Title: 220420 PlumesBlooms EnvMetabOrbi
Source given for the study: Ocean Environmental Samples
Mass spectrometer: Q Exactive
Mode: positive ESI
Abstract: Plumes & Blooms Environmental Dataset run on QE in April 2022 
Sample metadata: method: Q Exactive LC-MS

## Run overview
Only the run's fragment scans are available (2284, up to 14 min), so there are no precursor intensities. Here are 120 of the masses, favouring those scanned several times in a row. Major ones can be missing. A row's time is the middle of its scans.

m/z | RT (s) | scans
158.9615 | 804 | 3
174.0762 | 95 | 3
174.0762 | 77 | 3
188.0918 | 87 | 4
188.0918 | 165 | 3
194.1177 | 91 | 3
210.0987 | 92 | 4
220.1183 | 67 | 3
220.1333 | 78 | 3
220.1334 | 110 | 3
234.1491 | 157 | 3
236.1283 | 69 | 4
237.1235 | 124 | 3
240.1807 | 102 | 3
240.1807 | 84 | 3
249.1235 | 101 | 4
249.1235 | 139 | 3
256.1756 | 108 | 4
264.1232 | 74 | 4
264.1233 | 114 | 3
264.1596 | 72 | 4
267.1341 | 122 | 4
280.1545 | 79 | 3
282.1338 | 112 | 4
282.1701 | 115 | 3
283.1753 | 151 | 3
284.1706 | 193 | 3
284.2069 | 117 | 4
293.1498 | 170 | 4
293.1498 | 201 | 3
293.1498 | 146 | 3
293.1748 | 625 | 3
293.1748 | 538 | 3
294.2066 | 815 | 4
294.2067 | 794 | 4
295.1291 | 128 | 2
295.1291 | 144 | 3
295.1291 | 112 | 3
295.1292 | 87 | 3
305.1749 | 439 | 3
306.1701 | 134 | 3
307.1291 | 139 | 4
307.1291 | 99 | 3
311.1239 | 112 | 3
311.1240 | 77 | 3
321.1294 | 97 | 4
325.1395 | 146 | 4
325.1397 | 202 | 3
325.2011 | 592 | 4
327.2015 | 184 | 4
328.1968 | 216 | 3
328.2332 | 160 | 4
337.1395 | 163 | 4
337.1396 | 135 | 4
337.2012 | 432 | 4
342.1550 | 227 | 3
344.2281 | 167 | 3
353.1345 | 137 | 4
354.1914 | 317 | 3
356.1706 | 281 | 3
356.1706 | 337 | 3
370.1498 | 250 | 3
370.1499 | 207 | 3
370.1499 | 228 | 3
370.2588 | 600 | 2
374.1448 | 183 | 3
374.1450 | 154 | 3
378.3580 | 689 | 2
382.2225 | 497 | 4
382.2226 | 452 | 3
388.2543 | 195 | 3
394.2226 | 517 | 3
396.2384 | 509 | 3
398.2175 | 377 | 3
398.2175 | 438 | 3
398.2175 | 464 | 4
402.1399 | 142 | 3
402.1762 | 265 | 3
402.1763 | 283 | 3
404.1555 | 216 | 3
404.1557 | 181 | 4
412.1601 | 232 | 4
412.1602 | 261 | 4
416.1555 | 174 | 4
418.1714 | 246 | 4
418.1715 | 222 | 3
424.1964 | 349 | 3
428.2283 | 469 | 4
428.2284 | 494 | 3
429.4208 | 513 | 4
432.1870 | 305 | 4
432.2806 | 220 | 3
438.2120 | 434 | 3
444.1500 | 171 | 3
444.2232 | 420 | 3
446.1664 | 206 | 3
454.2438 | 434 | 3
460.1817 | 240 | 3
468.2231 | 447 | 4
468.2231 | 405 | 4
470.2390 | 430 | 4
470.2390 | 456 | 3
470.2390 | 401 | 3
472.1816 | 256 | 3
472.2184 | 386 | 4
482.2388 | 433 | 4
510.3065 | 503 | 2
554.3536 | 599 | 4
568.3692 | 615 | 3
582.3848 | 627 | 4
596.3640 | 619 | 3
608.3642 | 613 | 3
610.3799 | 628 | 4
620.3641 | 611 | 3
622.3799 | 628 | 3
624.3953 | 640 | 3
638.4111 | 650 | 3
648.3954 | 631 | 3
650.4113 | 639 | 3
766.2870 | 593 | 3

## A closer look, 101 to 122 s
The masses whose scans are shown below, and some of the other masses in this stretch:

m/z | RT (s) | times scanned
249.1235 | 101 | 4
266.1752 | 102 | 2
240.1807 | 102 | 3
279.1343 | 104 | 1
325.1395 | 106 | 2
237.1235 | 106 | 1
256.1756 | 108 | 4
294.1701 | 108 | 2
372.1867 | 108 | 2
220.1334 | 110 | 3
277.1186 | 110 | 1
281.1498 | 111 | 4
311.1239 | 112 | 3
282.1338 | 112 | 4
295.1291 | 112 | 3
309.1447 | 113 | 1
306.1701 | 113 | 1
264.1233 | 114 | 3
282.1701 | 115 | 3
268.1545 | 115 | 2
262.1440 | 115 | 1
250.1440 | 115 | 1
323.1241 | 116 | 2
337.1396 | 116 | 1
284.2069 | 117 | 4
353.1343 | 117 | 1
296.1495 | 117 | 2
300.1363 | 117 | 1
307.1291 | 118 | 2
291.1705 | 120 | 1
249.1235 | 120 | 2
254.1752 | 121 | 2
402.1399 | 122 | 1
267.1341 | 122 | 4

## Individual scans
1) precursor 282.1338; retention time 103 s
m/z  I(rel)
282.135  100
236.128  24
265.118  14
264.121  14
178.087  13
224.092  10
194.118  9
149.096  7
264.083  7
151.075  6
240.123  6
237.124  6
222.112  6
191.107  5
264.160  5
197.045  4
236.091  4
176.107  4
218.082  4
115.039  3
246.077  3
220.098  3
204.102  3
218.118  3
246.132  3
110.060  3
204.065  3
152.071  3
Ion C14H20NO5+, likely [M+H]+ of C14H19NO5; structure open.
Fragment ions:
  m/z 282.135 precursor
  m/z 240.123 C12H18NO4+ (loss of C2H2O)
  m/z 236.128 C13H18NO3+ (loss of CH2O2)
  m/z 224.092 C11H14NO4+ (loss of C3H6O)
  m/z 222.112 C12H16NO3+ (loss of C2H4O2)
  m/z 220.098 C12H14NO3+ (loss of C2H6O2)
  m/z 218.118 C13H16NO2+ (loss of CH2O2 + H2O)
  m/z 218.082 C12H12NO3+
  m/z 204.102 C12H14NO2+ (loss of C2H6O3)
  m/z 204.065 C11H10NO3+
  m/z 197.045 C9H9O5+ (loss of C5H11N)
  m/z 194.118 C11H16NO2+ (loss of C3H4O3)
  m/z 191.107 C12H15O2+ (loss of C2H5NO3)
  m/z 178.087 C10H12NO2+
  m/z 176.107 C11H14NO+
  m/z 152.071 C8H10NO2+
  m/z 151.075 C9H11O2+
  m/z 149.096 C10H13O+
  m/z 115.039 C5H7O3+
  m/z 110.060 C6H8NO+

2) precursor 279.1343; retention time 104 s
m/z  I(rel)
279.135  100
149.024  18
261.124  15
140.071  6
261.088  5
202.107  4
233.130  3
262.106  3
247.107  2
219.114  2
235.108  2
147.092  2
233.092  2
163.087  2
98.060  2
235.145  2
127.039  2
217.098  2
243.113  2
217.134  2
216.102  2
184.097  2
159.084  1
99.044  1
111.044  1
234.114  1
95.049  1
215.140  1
Composition C14H19N2O4+; not identified further.
Fragment ions:
  m/z 279.135 precursor
  m/z 261.124 C14H17N2O3+ (loss of H2O)
  m/z 247.107 C13H15N2O3+ (loss of CH4O)
  m/z 243.113 C14H15N2O2+ (loss of 2 H2O)
  m/z 235.145 C13H19N2O2+ (loss of CO2)
  m/z 235.108 C12H15N2O3+ (loss of C2H4O)
  m/z 234.114 C13H16NO3+ (loss of CH3NO)
  m/z 233.130 C13H17N2O2+ (loss of CH2O2)
  m/z 233.092 C12H13N2O3+ (loss of C2H6O)
  m/z 219.114 C12H15N2O2+ (loss of C2H4O2)
  m/z 217.134 C13H17N2O+ (loss of CH2O3)
  m/z 217.098 C12H13N2O2+ (loss of C2H6O2)
  m/z 216.102 C13H14NO2+ (loss of CH5NO2)
  m/z 202.107 C9H16NO4+ (loss of C5H3N)
  m/z 184.097 C9H14NO3+ (loss of C5H5NO)
  m/z 163.087 C9H11N2O+
  m/z 149.024 C8H5O3+
  m/z 147.092 C9H11N2+
  m/z 140.071 C7H10NO2+
  m/z 127.039 C6H7O3+
  m/z 111.044 C6H7O2+
  m/z 99.044 C5H7O2+
  m/z 98.060 C5H8NO+
  m/z 95.049 C6H7O+

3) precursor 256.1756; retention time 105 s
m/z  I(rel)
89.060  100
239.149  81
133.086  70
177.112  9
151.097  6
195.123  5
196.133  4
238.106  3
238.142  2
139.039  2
pentaethylene glycol, OCCOCCOCCOCCOCCO; C10H22O6, [M+NH4]+. No standard was run. Class: Organooxygen compounds.
Fragment ions:
  m/z 239.149 C10H23O6+ (loss of NH3)
  m/z 195.123 C8H19O5+ (*OCCOCCOCCOCCO)
  m/z 177.112 C8H17O4+ (*CCOCCOCCOCCO)
  m/z 151.097 C6H15O4+ (*OCCOCCOCCO)
  m/z 133.086 C6H13O3+ (*CCOCCOCCO)
  m/z 89.060 C4H9O2+ (*CCOCCO)
Ranked candidates for C10H22O6 [M+NH4]+:
  pentaethylene glycol, OCCOCCOCCOCCOCCO: 0.91
  not listed: 0.09

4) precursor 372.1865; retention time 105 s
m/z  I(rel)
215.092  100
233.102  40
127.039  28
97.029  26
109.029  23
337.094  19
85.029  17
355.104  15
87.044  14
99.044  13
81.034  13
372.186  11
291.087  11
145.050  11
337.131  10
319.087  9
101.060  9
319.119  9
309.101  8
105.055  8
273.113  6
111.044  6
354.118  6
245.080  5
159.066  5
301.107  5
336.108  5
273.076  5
Ion C14H30NO10+, likely [M+NH4]+ of C14H26O10; structure open. Much of the strong signal is not assigned to this ion.

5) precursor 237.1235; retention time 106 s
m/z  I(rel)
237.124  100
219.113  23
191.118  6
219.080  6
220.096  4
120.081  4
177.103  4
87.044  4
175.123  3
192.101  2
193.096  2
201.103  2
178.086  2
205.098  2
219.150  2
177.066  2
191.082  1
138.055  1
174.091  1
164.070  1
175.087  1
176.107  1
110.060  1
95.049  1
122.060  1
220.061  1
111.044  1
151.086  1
Composition C12H17N2O3+; not identified further.
Fragment ions:
  m/z 237.124 precursor
  m/z 220.096 C12H14NO3+ (loss of NH3)
  m/z 219.113 C12H15N2O2+ (loss of H2O)
  m/z 205.098 C11H13N2O2+ (loss of CH4O)
  m/z 201.103 C12H13N2O+ (loss of 2 H2O)
  m/z 192.101 C11H14NO2+ (loss of CH3NO)
  m/z 191.118 C11H15N2O+ (loss of CH2O2)
  m/z 191.082 C10H11N2O2+ (loss of C2H6O)
  m/z 178.086 C10H12NO2+ (loss of C2H5NO)
  m/z 177.103 C10H13N2O+ (loss of C2H4O2)
  m/z 177.066 C9H9N2O2+ (loss of C3H8O)
  m/z 176.107 C11H14NO+ (loss of CH3NO2)
  m/z 175.123 C11H15N2+ (loss of CH2O3)
  m/z 175.087 C10H11N2O+ (loss of C2H6O2)
  m/z 174.091 C11H12NO+ (loss of CH5NO2)
  m/z 164.070 C9H10NO2+ (loss of C3H7NO)
  m/z 151.086 C8H11N2O+ (loss of C4H6O2)
  m/z 138.055 C7H8NO2+ (loss of C5H9NO)
  m/z 122.060 C7H8NO+
  m/z 120.081 C8H10N+
  m/z 111.044 C6H7O2+
  m/z 110.060 C6H8NO+
  m/z 95.049 C6H7O+
  m/z 87.044 C4H7O2+

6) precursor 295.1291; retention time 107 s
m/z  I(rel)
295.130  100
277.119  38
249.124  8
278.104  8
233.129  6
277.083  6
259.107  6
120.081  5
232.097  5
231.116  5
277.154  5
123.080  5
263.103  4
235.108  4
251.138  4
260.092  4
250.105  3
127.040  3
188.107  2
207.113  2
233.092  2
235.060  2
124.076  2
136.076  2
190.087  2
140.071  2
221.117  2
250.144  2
Composition C14H19N2O5+; not identified further.
Fragment ions:
  m/z 295.130 precursor
  m/z 277.119 C14H17N2O4+ (loss of H2O)
  m/z 263.103 C13H15N2O4+ (loss of CH4O)
  m/z 260.092 C14H14NO4+ (loss of H2O + NH3)
  m/z 259.107 C14H15N2O3+ (loss of 2 H2O)
  m/z 251.138 C13H19N2O3+ (loss of CO2)
  m/z 249.124 C13H17N2O3+ (loss of CH2O2)
  m/z 235.108 C12H15N2O3+ (loss of C2H4O2)
  m/z 235.060 C12H11O5+ (loss of C2H8N2)
  m/z 233.129 C13H17N2O2+ (loss of CH2O3)
  m/z 233.092 C12H13N2O3+ (loss of C2H6O2)
  m/z 232.097 C13H14NO3+ (loss of CH5NO2)
  m/z 221.117 C13H17O3+ (loss of CH2N2O2)
  m/z 207.113 C11H15N2O2+ (loss of C3H4O3)
  m/z 190.087 C11H12NO2+
  m/z 188.107 C12H14NO+
  m/z 140.071 C7H10NO2+
  m/z 136.076 C8H10NO+
  m/z 127.040 C6H7O3+
  m/z 124.076 C7H10NO+
  m/z 123.080 C8H11O+
  m/z 120.081 C8H10N+

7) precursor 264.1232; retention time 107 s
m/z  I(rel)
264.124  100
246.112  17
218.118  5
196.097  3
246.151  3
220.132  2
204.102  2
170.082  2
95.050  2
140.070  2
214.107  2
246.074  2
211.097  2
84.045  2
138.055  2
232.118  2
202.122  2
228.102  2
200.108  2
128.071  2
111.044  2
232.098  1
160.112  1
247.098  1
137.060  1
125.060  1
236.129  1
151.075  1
Composition C14H18NO4+; not identified further.
Fragment ions:
  m/z 264.124 precursor
  m/z 246.112 C14H16NO3+ (loss of H2O)
  m/z 236.129 C13H18NO3+ (loss of CO)
  m/z 232.098 C13H14NO3+ (loss of CH4O)
  m/z 228.102 C14H14NO2+ (loss of 2 H2O)
  m/z 218.118 C13H16NO2+ (loss of CH2O2)
  m/z 214.107 C10H16NO4+ (loss of C4H2)
  m/z 211.097 C11H15O4+ (loss of C3H3N)
  m/z 204.102 C12H14NO2+ (loss of C2H4O2)
  m/z 202.122 C13H16NO+ (loss of CH2O3)
  m/z 200.108 C13H14NO+ (loss of CH2O2 + H2O)
  m/z 196.097 C10H14NO3+ (loss of C4H4O)
  m/z 170.082 C8H12NO3+ (loss of C6H6O)
  m/z 160.112 C11H14N+
  m/z 151.075 C9H11O2+
  m/z 140.070 C7H10NO2+
  m/z 138.055 C7H8NO2+
  m/z 137.060 C8H9O2+
  m/z 128.071 C6H10NO2+
  m/z 125.060 C7H9O2+
  m/z 111.044 C6H7O2+
  m/z 95.050 C6H7O+
  m/z 84.045 C4H6NO+

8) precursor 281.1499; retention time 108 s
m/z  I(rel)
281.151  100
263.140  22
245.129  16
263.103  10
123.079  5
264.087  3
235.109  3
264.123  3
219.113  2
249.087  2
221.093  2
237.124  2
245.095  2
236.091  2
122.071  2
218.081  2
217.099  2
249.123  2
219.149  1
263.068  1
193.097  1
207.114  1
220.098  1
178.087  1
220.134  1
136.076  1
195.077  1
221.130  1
Composition C14H21N2O4+; not identified further.
Fragment ions:
  m/z 281.151 precursor
  m/z 264.123 C14H18NO4+ (loss of NH3)
  m/z 263.140 C14H19N2O3+ (loss of H2O)
  m/z 249.123 C13H17N2O3+ (loss of CH4O)
  m/z 245.129 C14H17N2O2+ (loss of 2 H2O)
  m/z 237.124 C12H17N2O3+ (loss of C2H4O)
  m/z 236.091 C12H14NO4+ (loss of C2H7N)
  m/z 221.130 C12H17N2O2+ (loss of C2H4O2)
  m/z 221.093 C11H13N2O3+ (loss of C3H8O)
  m/z 220.134 C13H18NO2+ (loss of CH3NO2)
  m/z 220.098 C12H14NO3+ (loss of C2H7NO)
  m/z 219.149 C13H19N2O+ (loss of CH2O3)
  m/z 219.113 C12H15N2O2+ (loss of C2H6O2)
  m/z 218.081 C12H12NO3+
  m/z 207.114 C11H15N2O2+ (loss of C3H6O2)
  m/z 195.077 C9H11N2O3+ (loss of C5H10O)
  m/z 193.097 C10H13N2O2+ (loss of C4H8O2)
  m/z 178.087 C10H12NO2+
  m/z 136.076 C8H10NO+
Ranked candidates for C14H20N2O4 [M+H]+:
  NCCCC(NC(Cc1ccccc1)C(=O)O)C(=O)O: 0.15
  2,5-bis(propylamino)terephthalic acid, CCCNc1cc(C(=O)O)c(NCCC)cc1C(=O)O: 0.09
  not listed: 0.76

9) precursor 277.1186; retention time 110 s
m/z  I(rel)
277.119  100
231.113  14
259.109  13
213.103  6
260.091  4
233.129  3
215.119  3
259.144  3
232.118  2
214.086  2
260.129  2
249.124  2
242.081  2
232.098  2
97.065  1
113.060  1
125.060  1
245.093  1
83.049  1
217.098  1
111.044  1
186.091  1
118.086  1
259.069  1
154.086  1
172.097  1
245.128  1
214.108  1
Composition C14H17N2O4+; not identified further.
Fragment ions:
  m/z 277.119 precursor
  m/z 260.091 C14H14NO4+ (loss of NH3)
  m/z 259.109 C14H15N2O3+ (loss of H2O)
  m/z 249.124 C13H17N2O3+ (loss of CO)
  m/z 242.081 C14H12NO3+ (loss of H2O + NH3)
  m/z 233.129 C13H17N2O2+ (loss of CO2)
  m/z 232.098 C13H14NO3+ (loss of CH3NO)
  m/z 231.113 C13H15N2O2+ (loss of CH2O2)
  m/z 217.098 C12H13N2O2+ (loss of C2H4O2)
  m/z 215.119 C13H15N2O+ (loss of CH2O3)
  m/z 214.086 C13H12NO2+ (loss of CH5NO2)
  m/z 213.103 C13H13N2O+ (loss of CH2O2 + H2O)
  m/z 186.091 C12H12NO+ (loss of C2H5NO3)
  m/z 172.097 C8H14NO3+
  m/z 154.086 C8H12NO2+
  m/z 125.060 C7H9O2+
  m/z 118.086 C5H12NO2+
  m/z 113.060 C6H9O2+
  m/z 111.044 C6H7O2+
  m/z 97.065 C6H9O+
  m/z 83.049 C5H7O+

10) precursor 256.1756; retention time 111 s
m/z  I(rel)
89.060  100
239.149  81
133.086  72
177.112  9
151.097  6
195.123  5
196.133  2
pentaethylene glycol, OCCOCCOCCOCCOCCO; C10H22O6, [M+NH4]+. No standard was run. Class: Organooxygen compounds.
Fragment ions:
  m/z 239.149 C10H23O6+ (loss of NH3)
  m/z 195.123 C8H19O5+ (*OCCOCCOCCOCCO)
  m/z 177.112 C8H17O4+ (*CCOCCOCCOCCO)
  m/z 151.097 C6H15O4+ (*OCCOCCOCCO)
  m/z 133.086 C6H13O3+ (*CCOCCOCCO)
  m/z 89.060 C4H9O2+ (*CCOCCO)
Ranked candidates for C10H22O6 [M+NH4]+:
  pentaethylene glycol, OCCOCCOCCOCCOCCO: 0.91
  not listed: 0.09

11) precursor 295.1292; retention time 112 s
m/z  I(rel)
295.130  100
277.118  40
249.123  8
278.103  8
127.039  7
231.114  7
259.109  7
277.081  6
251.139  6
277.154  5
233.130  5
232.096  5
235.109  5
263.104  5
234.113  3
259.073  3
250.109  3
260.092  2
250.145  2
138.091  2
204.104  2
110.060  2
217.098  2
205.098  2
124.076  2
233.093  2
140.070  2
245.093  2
Composition C14H19N2O5+; not identified further.
Fragment ions:
  m/z 295.130 precursor
  m/z 278.103 C14H16NO5+ (loss of NH3)
  m/z 277.118 C14H17N2O4+ (loss of H2O)
  m/z 263.104 C13H15N2O4+ (loss of CH4O)
  m/z 260.092 C14H14NO4+ (loss of H2O + NH3)
  m/z 251.139 C13H19N2O3+ (loss of CO2)
  m/z 250.109 C13H16NO4+ (loss of CH3NO)
  m/z 249.123 C13H17N2O3+ (loss of CH2O2)
  m/z 245.093 C13H13N2O3+
  m/z 235.109 C12H15N2O3+ (loss of C2H4O2)
  m/z 234.113 C13H16NO3+ (loss of CH3NO2)
  m/z 233.130 C13H17N2O2+ (loss of CH2O3)
  m/z 233.093 C12H13N2O3+ (loss of C2H6O2)
  m/z 232.096 C13H14NO3+ (loss of CH5NO2)
  m/z 231.114 C13H15N2O2+ (loss of CH2O2 + H2O)
  m/z 217.098 C12H13N2O2+ (loss of C2H6O3)
  m/z 205.098 C11H13N2O2+ (loss of C3H6O3)
  m/z 140.070 C7H10NO2+
  m/z 138.091 C8H12NO+
  m/z 127.039 C6H7O3+
  m/z 124.076 C7H10NO+
  m/z 110.060 C6H8NO+

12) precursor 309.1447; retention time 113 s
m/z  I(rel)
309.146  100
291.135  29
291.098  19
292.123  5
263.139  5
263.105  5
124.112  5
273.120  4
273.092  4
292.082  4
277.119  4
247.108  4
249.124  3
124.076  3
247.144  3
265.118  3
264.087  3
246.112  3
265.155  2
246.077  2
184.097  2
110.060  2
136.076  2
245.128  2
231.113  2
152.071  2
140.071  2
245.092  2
Composition C15H21N2O5+; not identified further.
Fragment ions:
  m/z 309.146 precursor
  m/z 291.135 C15H19N2O4+ (loss of H2O)
  m/z 277.119 C14H17N2O4+ (loss of CH4O)
  m/z 265.155 C14H21N2O3+ (loss of CO2)
  m/z 265.118 C13H17N2O4+ (loss of C2H4O)
  m/z 264.087 C13H14NO5+ (loss of C2H7N)
  m/z 263.139 C14H19N2O3+ (loss of CH2O2)
  m/z 249.124 C13H17N2O3+ (loss of C2H4O2)
  m/z 247.144 C14H19N2O2+ (loss of CH2O3)
  m/z 247.108 C13H15N2O3+ (loss of C2H6O2)
  m/z 246.112 C14H16NO3+ (loss of CH5NO2)
  m/z 246.077 C13H12NO4+
  m/z 245.128 C14H17N2O2+ (loss of CH2O2 + H2O)
  m/z 245.092 C13H13N2O3+
  m/z 231.113 C13H15N2O2+ (loss of C2H6O3)
  m/z 184.097 C9H14NO3+
  m/z 152.071 C8H10NO2+
  m/z 140.071 C7H10NO2+
  m/z 136.076 C8H10NO+
  m/z 124.112 C8H14N+
  m/z 124.076 C7H10NO+
  m/z 110.060 C6H8NO+

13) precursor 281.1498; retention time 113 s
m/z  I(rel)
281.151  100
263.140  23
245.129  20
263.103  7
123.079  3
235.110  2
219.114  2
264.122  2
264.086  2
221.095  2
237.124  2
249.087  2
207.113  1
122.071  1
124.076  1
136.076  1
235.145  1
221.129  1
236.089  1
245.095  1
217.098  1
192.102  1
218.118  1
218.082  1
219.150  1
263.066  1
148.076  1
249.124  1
Composition C14H21N2O4+; not identified further.
Fragment ions:
  m/z 281.151 precursor
  m/z 263.140 C14H19N2O3+ (loss of H2O)
  m/z 245.129 C14H17N2O2+ (loss of 2 H2O)
  m/z 237.124 C12H17N2O3+ (loss of C2H4O)
  m/z 235.145 C13H19N2O2+ (loss of CH2O2)
  m/z 221.129 C12H17N2O2+ (loss of C2H4O2)
  m/z 219.114 C12H15N2O2+ (loss of C2H6O2)
  m/z 218.118 C13H16NO2+ (loss of CH5NO2)
  m/z 218.082 C12H12NO3+
  m/z 217.098 C12H13N2O2+
  m/z 207.113 C11H15N2O2+ (loss of C3H6O2)
  m/z 192.102 C11H14NO2+ (loss of C3H7NO2)
  m/z 136.076 C8H10NO+
  m/z 124.076 C7H10NO+
Ranked candidates for C14H20N2O4 [M+H]+:
  NCCCC(NC(Cc1ccccc1)C(=O)O)C(=O)O: 0.15
  2,5-bis(propylamino)terephthalic acid, CCCNc1cc(C(=O)O)c(NCCC)cc1C(=O)O: 0.09
  not listed: 0.76

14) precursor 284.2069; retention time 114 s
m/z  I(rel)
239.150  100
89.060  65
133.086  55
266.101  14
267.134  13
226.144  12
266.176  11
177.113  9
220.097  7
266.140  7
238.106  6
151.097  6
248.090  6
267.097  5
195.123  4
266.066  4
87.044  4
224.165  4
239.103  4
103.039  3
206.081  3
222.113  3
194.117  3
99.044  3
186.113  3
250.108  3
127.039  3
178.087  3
Ion C12H30NO6+, likely [M+NH4]+ of C12H26O6; structure open. Class: Organooxygen compounds.
Fragment ions:
  m/z 239.150 C10H23O6+ (loss of C2H7N)
  m/z 195.123 C8H19O5+ (loss of C4H11NO)
  m/z 151.097 C6H15O4+
  m/z 133.086 C6H13O3+
  m/z 89.060 C4H9O2+
Ranked candidates for C12H26O6 [M+NH4]+:
  3,6,9,12,15-Pentaoxaheptadecan-1-ol, CCOCCOCCOCCOCCOCCO: 0.41
  not listed: 0.59

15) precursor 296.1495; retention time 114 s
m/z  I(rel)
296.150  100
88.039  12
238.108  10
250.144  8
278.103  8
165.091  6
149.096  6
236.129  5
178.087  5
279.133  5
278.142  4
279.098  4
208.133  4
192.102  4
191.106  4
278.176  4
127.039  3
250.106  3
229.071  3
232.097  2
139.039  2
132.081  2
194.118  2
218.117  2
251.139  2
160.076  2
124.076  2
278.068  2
Composition C15H22NO5+; not identified further.
Fragment ions:
  m/z 296.150 precursor
  m/z 250.144 C14H20NO3+ (loss of CH2O2)
  m/z 238.108 C12H16NO4+ (loss of C3H6O)
  m/z 236.129 C13H18NO3+ (loss of C2H4O2)
  m/z 232.097 C13H14NO3+
  m/z 218.117 C13H16NO2+ (loss of C2H6O3)
  m/z 208.133 C12H18NO2+ (loss of C3H4O3)
  m/z 194.118 C11H16NO2+
  m/z 192.102 C11H14NO2+
  m/z 191.106 C12H15O2+
  m/z 178.087 C10H12NO2+
  m/z 165.091 C10H13O2+
  m/z 160.076 C10H10NO+
  m/z 149.096 C10H13O+
  m/z 139.039 C7H7O3+
  m/z 132.081 C9H10N+
  m/z 127.039 C6H7O3+
  m/z 124.076 C7H10NO+
  m/z 88.039 C3H6NO2+

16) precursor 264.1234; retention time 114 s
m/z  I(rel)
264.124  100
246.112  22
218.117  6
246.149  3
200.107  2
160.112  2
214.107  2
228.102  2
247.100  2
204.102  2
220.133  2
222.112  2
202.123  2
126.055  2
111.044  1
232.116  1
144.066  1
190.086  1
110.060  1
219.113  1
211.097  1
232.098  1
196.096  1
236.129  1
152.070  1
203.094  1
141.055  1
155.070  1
Composition C14H18NO4+; not identified further.
Fragment ions:
  m/z 264.124 precursor
  m/z 246.112 C14H16NO3+ (loss of H2O)
  m/z 236.129 C13H18NO3+ (loss of CO)
  m/z 232.098 C13H14NO3+ (loss of CH4O)
  m/z 228.102 C14H14NO2+ (loss of 2 H2O)
  m/z 222.112 C12H16NO3+ (loss of C2H2O)
  m/z 220.133 C13H18NO2+ (loss of CO2)
  m/z 218.117 C13H16NO2+ (loss of CH2O2)
  m/z 214.107 C10H16NO4+ (loss of C4H2)
  m/z 211.097 C11H15O4+ (loss of C3H3N)
  m/z 204.102 C12H14NO2+ (loss of C2H4O2)
  m/z 202.123 C13H16NO+ (loss of CH2O3)
  m/z 200.107 C13H14NO+ (loss of CH2O2 + H2O)
  m/z 196.096 C10H14NO3+ (loss of C4H4O)
  m/z 190.086 C11H12NO2+ (loss of C3H6O2)
  m/z 160.112 C11H14N+
  m/z 155.070 C8H11O3+
  m/z 152.070 C8H10NO2+
  m/z 144.066 C6H10NO3+
  m/z 141.055 C7H9O3+
  m/z 126.055 C6H8NO2+
  m/z 111.044 C6H7O2+
  m/z 110.060 C6H8NO+

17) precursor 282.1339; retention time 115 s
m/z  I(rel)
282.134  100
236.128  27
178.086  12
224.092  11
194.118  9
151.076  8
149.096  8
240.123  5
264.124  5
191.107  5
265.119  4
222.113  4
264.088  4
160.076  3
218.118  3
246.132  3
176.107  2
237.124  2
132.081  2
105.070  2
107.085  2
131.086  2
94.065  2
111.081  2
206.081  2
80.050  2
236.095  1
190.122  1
Ion C14H20NO5+, likely [M+H]+ of C14H19NO5; structure open. Class: Carboxylic acids and derivatives.
Fragment ions:
  m/z 282.134 precursor
  m/z 264.124 C14H18NO4+ (loss of H2O)
  m/z 240.123 C12H18NO4+ (loss of C2H2O)
  m/z 236.128 C13H18NO3+ (loss of CH2O2)
  m/z 224.092 C11H14NO4+ (loss of C3H6O)
  m/z 222.113 C12H16NO3+ (loss of C2H4O2)
  m/z 218.118 C13H16NO2+ (loss of CH2O2 + H2O)
  m/z 206.081 C11H12NO3+ (loss of C3H8O2)
  m/z 194.118 C11H16NO2+ (loss of C3H4O3)
  m/z 191.107 C12H15O2+ (loss of C2H5NO3)
  m/z 190.122 C12H16NO+ (loss of C2H4O4)
  m/z 178.086 C10H12NO2+
  m/z 176.107 C11H14NO+
  m/z 160.076 C10H10NO+
  m/z 151.076 C9H11O2+
  m/z 149.096 C10H13O+
  m/z 132.081 C9H10N+
  m/z 131.086 C10H11+
  m/z 111.081 C7H11O+
  m/z 107.085 C8H11+
  m/z 105.070 C8H9+
  m/z 94.065 C6H8N+
  m/z 80.050 C5H6N+
Ranked candidates for C14H19NO5 [M+H]+:
  CC(=O)C=CC=C(C)C1CNC(C(=O)O)C1CC(=O)O (in silico): 0.22
  not listed: 0.78

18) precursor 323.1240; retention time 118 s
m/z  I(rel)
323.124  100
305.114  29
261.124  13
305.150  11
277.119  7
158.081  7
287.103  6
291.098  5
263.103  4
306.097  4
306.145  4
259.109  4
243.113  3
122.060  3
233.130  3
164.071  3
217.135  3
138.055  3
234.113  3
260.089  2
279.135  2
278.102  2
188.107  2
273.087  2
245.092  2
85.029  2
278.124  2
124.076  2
Composition C15H19N2O6+; not identified further.
Fragment ions:
  m/z 323.124 precursor
  m/z 306.097 C15H16NO6+ (loss of NH3)
  m/z 305.114 C15H17N2O5+ (loss of H2O)
  m/z 291.098 C14H15N2O5+ (loss of CH4O)
  m/z 287.103 C15H15N2O4+ (loss of 2 H2O)
  m/z 279.135 C14H19N2O4+ (loss of CO2)
  m/z 278.102 C14H16NO5+ (loss of CH3NO)
  m/z 277.119 C14H17N2O4+ (loss of CH2O2)
  m/z 273.087 C14H13N2O4+
  m/z 263.103 C13H15N2O4+ (loss of C2H4O2)
  m/z 261.124 C14H17N2O3+ (loss of CH2O3)
  m/z 259.109 C14H15N2O3+ (loss of CH2O2 + H2O)
  m/z 245.092 C13H13N2O3+ (loss of C2H6O3)
  m/z 243.113 C14H15N2O2+ (loss of CH4O4)
  m/z 234.113 C13H16NO3+ (loss of C2H3NO3)
  m/z 233.130 C13H17N2O2+ (loss of C2H2O4)
  m/z 217.135 C13H17N2O+
  m/z 188.107 C12H14NO+
  m/z 164.071 C9H10NO2+
  m/z 158.081 C7H12NO3+
  m/z 138.055 C7H8NO2+
  m/z 124.076 C7H10NO+
  m/z 122.060 C7H8NO+
  m/z 85.029 C4H5O2+

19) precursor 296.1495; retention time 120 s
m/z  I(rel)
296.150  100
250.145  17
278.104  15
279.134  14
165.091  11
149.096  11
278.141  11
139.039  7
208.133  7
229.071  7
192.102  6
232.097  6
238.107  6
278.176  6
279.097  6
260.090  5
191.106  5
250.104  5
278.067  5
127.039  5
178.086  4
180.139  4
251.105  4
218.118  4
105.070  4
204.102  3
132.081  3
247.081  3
Ion C15H22NO5+, likely [M+H]+ of C15H21NO5; structure open.
Fragment ions:
  m/z 296.150 precursor
  m/z 250.145 C14H20NO3+ (loss of CH2O2)
  m/z 238.107 C12H16NO4+ (loss of C3H6O)
  m/z 232.097 C13H14NO3+
  m/z 218.118 C13H16NO2+ (loss of C2H6O3)
  m/z 208.133 C12H18NO2+ (loss of C3H4O3)
  m/z 204.102 C12H14NO2+ (loss of C3H8O3)
  m/z 192.102 C11H14NO2+
  m/z 180.139 C11H18NO+
  m/z 178.086 C10H12NO2+
  m/z 165.091 C10H13O2+
  m/z 149.096 C10H13O+
  m/z 139.039 C7H7O3+
  m/z 132.081 C9H10N+
  m/z 127.039 C6H7O3+
  m/z 105.070 C8H9+

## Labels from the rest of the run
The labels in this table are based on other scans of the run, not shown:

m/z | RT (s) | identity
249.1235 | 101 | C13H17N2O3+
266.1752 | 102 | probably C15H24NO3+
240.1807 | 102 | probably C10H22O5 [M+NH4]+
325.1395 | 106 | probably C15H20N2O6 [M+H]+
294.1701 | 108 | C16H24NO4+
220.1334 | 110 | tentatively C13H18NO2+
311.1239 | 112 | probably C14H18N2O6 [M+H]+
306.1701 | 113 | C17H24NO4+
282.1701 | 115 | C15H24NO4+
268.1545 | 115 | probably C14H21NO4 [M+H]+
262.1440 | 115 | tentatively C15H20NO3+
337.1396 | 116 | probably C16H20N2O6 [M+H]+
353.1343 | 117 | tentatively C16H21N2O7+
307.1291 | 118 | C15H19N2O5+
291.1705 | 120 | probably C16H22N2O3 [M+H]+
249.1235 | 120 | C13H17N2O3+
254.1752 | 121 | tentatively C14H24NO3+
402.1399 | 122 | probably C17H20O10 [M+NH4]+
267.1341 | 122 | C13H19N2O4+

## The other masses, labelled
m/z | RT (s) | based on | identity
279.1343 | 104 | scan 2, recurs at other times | C14H19N2O4+ (perhaps background, or a peak's tail)
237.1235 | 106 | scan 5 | C12H17N2O3+
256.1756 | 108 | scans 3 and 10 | pentaethylene glycol, C10H22O6 [M+NH4]+, usually a lab contaminant
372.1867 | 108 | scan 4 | probably C14H26O10 [M+NH4]+ (the spectrum may be mixed)
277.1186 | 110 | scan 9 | C14H17N2O4+
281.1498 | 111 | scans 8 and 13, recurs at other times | C14H21N2O4+ (perhaps background, or a peak's tail)
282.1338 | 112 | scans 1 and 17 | probably C14H19NO5 [M+H]+
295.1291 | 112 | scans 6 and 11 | C14H19N2O5+
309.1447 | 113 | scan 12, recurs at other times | C15H21N2O5+ (perhaps background, or a peak's tail)
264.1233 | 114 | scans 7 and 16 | C14H18NO4+
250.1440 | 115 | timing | probably [M+H-H2O]+ of the molecule that gives 268.1545 (C14H21NO4)
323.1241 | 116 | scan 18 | C15H19N2O6+
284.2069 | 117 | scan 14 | probably C12H26O6 [M+NH4]+
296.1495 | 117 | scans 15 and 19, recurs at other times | probably C15H21NO5 [M+H]+ (perhaps background, or a peak's tail)
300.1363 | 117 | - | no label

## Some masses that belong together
- At 115 s, 2 masses probably come from one molecule, C14H21NO4: 268.1545 [M+H]+ and 250.1440 [M+H-H2O]+.